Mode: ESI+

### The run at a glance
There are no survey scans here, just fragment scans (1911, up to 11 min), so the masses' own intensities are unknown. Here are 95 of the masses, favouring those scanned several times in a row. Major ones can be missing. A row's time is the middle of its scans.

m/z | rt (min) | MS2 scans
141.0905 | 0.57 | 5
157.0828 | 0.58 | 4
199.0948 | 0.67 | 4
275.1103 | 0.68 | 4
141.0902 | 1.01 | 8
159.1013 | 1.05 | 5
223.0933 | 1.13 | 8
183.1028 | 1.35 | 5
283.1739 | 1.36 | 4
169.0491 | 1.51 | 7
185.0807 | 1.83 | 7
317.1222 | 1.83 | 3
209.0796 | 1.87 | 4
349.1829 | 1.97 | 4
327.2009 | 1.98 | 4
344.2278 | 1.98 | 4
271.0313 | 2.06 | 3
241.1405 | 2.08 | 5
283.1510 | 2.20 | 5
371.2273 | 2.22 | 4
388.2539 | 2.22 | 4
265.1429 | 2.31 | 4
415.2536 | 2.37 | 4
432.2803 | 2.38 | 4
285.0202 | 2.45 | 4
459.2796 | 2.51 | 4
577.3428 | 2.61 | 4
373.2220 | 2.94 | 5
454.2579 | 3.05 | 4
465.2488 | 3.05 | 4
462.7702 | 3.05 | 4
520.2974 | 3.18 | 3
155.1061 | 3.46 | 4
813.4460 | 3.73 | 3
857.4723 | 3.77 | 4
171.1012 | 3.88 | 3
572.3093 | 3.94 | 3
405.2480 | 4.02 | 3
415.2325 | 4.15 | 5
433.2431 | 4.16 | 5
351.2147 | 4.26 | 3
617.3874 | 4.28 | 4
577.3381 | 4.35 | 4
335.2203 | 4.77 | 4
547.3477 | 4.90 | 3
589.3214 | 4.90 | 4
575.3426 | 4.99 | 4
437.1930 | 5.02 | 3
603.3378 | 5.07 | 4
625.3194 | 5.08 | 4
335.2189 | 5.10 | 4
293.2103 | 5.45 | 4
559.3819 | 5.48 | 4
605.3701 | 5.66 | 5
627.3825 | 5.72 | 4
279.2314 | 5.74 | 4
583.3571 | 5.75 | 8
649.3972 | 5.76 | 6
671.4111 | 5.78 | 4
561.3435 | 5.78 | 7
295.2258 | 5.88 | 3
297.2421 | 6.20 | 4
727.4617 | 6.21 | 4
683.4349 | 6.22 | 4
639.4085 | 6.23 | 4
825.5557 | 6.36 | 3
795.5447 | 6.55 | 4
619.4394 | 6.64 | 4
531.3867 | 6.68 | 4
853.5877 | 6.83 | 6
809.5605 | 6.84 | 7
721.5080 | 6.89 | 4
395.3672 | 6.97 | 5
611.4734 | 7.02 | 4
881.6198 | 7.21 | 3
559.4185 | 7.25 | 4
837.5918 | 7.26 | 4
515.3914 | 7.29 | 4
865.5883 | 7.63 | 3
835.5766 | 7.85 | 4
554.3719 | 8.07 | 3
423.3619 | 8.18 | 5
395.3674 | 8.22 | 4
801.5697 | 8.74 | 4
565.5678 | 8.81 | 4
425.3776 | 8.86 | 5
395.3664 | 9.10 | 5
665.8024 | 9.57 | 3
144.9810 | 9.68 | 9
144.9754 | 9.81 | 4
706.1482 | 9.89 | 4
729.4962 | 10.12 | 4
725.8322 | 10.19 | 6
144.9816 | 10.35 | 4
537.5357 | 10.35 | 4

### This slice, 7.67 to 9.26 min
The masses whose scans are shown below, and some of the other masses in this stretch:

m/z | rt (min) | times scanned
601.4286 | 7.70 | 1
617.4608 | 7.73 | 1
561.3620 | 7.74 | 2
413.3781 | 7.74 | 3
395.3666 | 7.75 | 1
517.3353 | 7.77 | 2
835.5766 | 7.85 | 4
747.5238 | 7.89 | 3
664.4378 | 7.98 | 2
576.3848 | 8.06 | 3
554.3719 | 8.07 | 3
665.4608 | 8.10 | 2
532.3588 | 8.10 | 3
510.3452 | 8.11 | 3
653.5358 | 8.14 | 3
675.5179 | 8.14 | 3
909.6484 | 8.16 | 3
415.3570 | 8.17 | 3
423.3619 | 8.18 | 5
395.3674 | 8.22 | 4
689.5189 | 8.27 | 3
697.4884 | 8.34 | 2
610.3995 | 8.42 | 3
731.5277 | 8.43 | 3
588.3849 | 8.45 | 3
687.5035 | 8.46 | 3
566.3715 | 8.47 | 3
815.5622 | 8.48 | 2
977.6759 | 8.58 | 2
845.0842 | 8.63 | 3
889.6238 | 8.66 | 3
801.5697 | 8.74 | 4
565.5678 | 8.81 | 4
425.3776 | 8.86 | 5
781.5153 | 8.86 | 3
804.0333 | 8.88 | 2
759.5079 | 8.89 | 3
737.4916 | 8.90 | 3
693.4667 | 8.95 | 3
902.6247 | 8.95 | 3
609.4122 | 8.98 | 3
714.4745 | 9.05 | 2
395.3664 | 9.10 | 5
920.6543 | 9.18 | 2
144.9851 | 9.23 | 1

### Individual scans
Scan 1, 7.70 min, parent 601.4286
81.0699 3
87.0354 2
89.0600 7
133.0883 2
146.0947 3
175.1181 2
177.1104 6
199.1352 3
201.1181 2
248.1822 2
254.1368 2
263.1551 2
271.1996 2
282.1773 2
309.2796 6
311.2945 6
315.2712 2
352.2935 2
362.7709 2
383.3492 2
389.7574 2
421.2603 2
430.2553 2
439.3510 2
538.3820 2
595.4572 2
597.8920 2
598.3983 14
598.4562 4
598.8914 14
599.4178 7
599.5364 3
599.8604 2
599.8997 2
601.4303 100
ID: Low-mass fragments fit 89.0600 C4H9O2+, 81.0699 C6H9+. Formula: undetermined. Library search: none.

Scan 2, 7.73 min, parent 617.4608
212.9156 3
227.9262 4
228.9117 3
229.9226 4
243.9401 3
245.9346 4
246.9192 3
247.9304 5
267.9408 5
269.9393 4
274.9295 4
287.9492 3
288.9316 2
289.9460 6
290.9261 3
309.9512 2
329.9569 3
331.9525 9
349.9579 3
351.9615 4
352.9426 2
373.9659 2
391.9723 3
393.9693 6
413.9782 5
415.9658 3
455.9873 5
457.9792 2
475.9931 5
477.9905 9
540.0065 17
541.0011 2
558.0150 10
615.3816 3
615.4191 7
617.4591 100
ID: Tentative composition C32H66NaO9+. Another ion of the same compound would help confirm this.

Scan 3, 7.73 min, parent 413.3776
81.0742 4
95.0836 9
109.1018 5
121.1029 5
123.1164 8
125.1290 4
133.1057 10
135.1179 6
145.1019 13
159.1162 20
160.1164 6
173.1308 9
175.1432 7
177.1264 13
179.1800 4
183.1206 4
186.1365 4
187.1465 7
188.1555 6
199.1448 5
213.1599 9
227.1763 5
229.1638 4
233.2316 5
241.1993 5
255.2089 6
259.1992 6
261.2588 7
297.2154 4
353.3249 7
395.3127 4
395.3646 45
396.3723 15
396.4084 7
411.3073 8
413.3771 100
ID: Composition C29H49O+; not identified further. This scan alone may not settle the call.

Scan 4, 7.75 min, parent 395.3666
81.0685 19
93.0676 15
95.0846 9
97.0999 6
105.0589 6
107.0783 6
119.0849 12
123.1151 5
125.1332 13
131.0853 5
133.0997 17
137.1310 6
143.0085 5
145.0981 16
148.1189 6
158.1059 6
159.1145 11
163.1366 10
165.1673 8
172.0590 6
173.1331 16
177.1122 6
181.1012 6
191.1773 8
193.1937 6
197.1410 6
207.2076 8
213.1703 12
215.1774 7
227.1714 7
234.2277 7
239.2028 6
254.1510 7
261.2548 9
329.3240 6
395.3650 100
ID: Composition C29H47+; not identified further. This scan alone may not settle the call.

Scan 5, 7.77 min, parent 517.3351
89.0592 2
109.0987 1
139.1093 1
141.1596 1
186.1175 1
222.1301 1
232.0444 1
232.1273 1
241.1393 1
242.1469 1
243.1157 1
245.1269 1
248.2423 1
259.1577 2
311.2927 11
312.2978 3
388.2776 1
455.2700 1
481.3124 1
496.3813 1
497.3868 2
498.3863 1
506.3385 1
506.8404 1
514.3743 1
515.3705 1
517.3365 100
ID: Tentative composition C27H49O9+. This scan alone may not settle the call.

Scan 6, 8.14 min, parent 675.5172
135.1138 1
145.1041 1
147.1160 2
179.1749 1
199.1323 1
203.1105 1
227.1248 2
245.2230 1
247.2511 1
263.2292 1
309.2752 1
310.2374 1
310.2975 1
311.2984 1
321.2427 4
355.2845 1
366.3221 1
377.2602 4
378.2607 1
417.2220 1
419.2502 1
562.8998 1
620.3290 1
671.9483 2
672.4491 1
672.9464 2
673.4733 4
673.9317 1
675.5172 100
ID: Composition C39H72NaO7+; not identified further. Another ion of the same compound would help confirm this.

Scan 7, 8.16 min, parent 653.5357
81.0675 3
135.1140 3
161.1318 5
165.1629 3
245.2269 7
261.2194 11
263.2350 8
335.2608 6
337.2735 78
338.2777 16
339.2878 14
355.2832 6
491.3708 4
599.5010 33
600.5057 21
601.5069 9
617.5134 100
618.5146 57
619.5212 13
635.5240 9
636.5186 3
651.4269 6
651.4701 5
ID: Tentative composition C39H73O7+.
Assigned peaks: 161.1318 = C12H17+; 245.2269 = C18H29+; 337.2735 = C21H37O3+; 339.2878 = C21H39O3+; 355.2832 = C21H39O4+; 599.5010 = C39H67O4+; 617.5134 = C39H69O5+; 635.5240 = C39H71O6+

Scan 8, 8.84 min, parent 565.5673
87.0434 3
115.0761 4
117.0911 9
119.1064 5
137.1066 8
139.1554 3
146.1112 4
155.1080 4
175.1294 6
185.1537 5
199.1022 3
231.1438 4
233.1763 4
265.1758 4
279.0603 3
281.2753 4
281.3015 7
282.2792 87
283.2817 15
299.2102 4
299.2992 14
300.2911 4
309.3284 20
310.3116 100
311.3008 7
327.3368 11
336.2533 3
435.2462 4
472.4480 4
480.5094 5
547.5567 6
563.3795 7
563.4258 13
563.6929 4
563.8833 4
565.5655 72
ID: Likely formula C36H72N2O2 ([M+H]+, ion C36H73N2O2+).

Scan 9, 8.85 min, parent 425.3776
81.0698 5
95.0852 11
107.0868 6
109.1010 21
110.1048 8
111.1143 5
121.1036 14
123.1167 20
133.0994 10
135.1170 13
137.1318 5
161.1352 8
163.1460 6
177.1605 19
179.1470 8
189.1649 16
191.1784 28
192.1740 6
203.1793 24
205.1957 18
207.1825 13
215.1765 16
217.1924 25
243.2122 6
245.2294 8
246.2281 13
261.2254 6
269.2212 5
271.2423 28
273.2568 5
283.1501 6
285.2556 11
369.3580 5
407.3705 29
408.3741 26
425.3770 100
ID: Composition C30H49O+; not identified further.

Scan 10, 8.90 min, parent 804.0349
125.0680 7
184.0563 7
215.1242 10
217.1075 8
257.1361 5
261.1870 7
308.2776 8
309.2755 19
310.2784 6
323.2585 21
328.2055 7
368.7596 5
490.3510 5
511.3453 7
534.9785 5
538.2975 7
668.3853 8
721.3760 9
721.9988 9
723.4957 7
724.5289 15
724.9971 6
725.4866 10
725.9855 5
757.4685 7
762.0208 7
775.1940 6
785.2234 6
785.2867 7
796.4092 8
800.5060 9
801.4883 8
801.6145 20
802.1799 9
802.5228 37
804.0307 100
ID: Neutral losses: C2H2O to 762.0208, C6H6 to 725.9855. Formula: undetermined. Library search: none.

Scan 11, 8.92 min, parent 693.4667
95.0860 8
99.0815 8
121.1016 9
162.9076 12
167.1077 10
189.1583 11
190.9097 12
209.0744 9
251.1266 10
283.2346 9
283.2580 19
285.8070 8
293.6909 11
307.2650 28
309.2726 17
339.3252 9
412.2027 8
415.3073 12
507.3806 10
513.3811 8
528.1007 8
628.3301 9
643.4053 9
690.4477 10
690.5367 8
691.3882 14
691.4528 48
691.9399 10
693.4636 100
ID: Low-mass fragments fit 121.1016 C9H13+, 95.0860 C7H11+. Formula: undetermined. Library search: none.

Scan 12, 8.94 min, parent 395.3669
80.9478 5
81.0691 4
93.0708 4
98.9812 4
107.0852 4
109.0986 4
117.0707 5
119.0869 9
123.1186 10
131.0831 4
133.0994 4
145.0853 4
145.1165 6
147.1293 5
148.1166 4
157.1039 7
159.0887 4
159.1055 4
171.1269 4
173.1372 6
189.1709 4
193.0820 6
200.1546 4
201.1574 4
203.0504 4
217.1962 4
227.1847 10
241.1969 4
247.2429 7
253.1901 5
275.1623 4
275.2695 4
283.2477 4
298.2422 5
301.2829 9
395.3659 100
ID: Tentative composition C29H47+. This scan alone may not settle the call.

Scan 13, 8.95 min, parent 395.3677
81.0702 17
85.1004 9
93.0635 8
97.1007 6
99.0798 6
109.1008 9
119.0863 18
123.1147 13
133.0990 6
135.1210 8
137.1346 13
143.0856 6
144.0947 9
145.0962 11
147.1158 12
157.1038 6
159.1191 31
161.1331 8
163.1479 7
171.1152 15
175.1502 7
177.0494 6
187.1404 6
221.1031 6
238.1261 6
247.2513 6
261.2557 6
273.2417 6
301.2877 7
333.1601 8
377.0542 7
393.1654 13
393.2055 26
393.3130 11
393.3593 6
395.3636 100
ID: Low-mass fragments fit 163.1479 C12H19+, 145.0962 C6H13N2O2+, 143.0856 C11H11+, 109.1008 C8H13+, 97.1007 C7H13+, 85.1004 C6H13+, 81.0702 C6H9+. Formula: undetermined. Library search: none.

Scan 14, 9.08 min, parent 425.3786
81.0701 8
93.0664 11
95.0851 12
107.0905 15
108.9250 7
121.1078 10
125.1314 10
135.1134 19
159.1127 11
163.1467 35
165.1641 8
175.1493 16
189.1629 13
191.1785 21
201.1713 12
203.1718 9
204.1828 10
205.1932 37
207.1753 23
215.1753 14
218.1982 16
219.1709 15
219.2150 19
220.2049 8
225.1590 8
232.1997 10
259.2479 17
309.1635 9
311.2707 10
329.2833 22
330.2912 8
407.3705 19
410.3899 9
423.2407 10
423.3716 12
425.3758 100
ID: Tentative composition C30H49O+.

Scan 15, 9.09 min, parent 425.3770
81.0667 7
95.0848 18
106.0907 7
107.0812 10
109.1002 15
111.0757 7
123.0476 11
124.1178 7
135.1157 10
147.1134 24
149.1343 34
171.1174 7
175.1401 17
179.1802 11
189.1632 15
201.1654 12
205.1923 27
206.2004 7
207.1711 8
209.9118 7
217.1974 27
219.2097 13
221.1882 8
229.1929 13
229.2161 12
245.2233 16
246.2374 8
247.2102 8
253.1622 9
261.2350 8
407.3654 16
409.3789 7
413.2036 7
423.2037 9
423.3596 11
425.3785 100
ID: Composition C30H49O+; not identified further.

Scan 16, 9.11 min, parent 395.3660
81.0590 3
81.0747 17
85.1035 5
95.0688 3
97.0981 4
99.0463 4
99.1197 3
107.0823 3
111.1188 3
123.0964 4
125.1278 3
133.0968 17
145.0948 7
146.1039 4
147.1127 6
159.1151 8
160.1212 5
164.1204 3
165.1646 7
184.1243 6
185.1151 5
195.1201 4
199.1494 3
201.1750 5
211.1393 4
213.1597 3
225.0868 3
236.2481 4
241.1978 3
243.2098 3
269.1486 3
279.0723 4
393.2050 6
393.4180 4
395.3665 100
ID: Composition C29H47+; not identified further. This scan alone may not settle the call.

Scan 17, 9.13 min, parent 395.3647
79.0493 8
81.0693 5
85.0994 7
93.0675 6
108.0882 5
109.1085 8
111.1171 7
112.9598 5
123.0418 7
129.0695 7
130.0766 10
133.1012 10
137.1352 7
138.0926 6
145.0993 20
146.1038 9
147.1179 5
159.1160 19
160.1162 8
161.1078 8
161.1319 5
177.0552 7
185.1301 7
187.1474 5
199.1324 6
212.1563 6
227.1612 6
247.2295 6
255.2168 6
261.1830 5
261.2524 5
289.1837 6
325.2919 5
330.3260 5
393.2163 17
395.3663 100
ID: Tentative composition C27H48Na+.

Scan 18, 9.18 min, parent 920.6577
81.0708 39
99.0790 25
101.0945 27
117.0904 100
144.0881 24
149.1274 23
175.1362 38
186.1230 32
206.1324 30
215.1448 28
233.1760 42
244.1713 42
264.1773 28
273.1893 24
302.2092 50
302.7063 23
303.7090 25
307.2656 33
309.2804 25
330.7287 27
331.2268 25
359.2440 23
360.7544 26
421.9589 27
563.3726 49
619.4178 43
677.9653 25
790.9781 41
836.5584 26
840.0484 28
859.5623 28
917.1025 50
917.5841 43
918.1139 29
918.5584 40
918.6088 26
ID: Tentative composition C49H95NO12P+. Some main peaks are unassigned, so the spectrum may be mixed.

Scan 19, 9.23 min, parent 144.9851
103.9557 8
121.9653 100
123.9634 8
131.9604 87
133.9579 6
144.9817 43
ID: Likely inorganic or metal-containing ion. This scan alone may not settle the call.

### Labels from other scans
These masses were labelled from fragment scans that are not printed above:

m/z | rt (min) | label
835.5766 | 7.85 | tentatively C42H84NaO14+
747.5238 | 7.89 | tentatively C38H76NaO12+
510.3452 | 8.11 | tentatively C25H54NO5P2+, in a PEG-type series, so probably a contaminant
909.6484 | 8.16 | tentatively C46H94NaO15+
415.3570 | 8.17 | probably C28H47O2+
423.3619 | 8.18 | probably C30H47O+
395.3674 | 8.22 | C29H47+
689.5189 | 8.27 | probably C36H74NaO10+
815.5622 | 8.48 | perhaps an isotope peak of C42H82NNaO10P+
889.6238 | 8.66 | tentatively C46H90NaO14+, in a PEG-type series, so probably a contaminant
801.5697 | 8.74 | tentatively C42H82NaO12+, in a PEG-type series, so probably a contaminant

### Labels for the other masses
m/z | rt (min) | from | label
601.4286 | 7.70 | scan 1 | unknown
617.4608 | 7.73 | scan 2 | tentatively C32H66NaO9+
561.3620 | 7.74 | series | likely an ethoxylated polymer, one of a series 44.026 Da apart in neutral mass
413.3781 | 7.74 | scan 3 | probably C29H49O+
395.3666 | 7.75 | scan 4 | probably C29H47+
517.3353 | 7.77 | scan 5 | tentatively C27H49O9+, in a PEG-type series, so probably a contaminant
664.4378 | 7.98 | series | likely an ethoxylated polymer, one of a series 44.026 Da apart in neutral mass
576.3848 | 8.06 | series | likely an ethoxylated polymer, one of a series 44.026 Da apart in neutral mass
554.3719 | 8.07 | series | likely an ethoxylated polymer, one of a series 44.026 Da apart in neutral mass
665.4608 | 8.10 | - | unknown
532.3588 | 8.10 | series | likely an ethoxylated polymer, one of a series 44.026 Da apart in neutral mass
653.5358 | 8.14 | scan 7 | tentatively C39H73O7+
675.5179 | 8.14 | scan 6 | probably C39H72NaO7+
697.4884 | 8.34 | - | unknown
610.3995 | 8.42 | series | likely an ethoxylated polymer, one of a series 44.026 Da apart in neutral mass
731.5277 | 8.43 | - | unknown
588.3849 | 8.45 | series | likely an ethoxylated polymer, one of a series 44.026 Da apart in neutral mass
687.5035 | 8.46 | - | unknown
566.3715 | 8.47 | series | likely an ethoxylated polymer, one of a series 44.026 Da apart in neutral mass
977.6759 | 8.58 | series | likely an ethoxylated polymer, one of a series 44.026 Da apart in neutral mass
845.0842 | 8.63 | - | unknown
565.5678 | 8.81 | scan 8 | probably C36H72N2O2 [M+H]+
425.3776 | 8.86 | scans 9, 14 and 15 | probably C30H49O+
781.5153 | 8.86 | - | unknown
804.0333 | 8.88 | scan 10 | unknown
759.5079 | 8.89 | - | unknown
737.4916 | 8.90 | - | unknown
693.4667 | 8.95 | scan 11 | unknown
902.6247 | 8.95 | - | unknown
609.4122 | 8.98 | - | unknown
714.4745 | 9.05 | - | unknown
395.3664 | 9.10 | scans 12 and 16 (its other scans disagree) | tentatively C29H47+
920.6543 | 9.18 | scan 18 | tentatively C49H95NO12P+ (the spectrum may be mixed)
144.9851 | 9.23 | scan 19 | probably an inorganic or metal-containing ion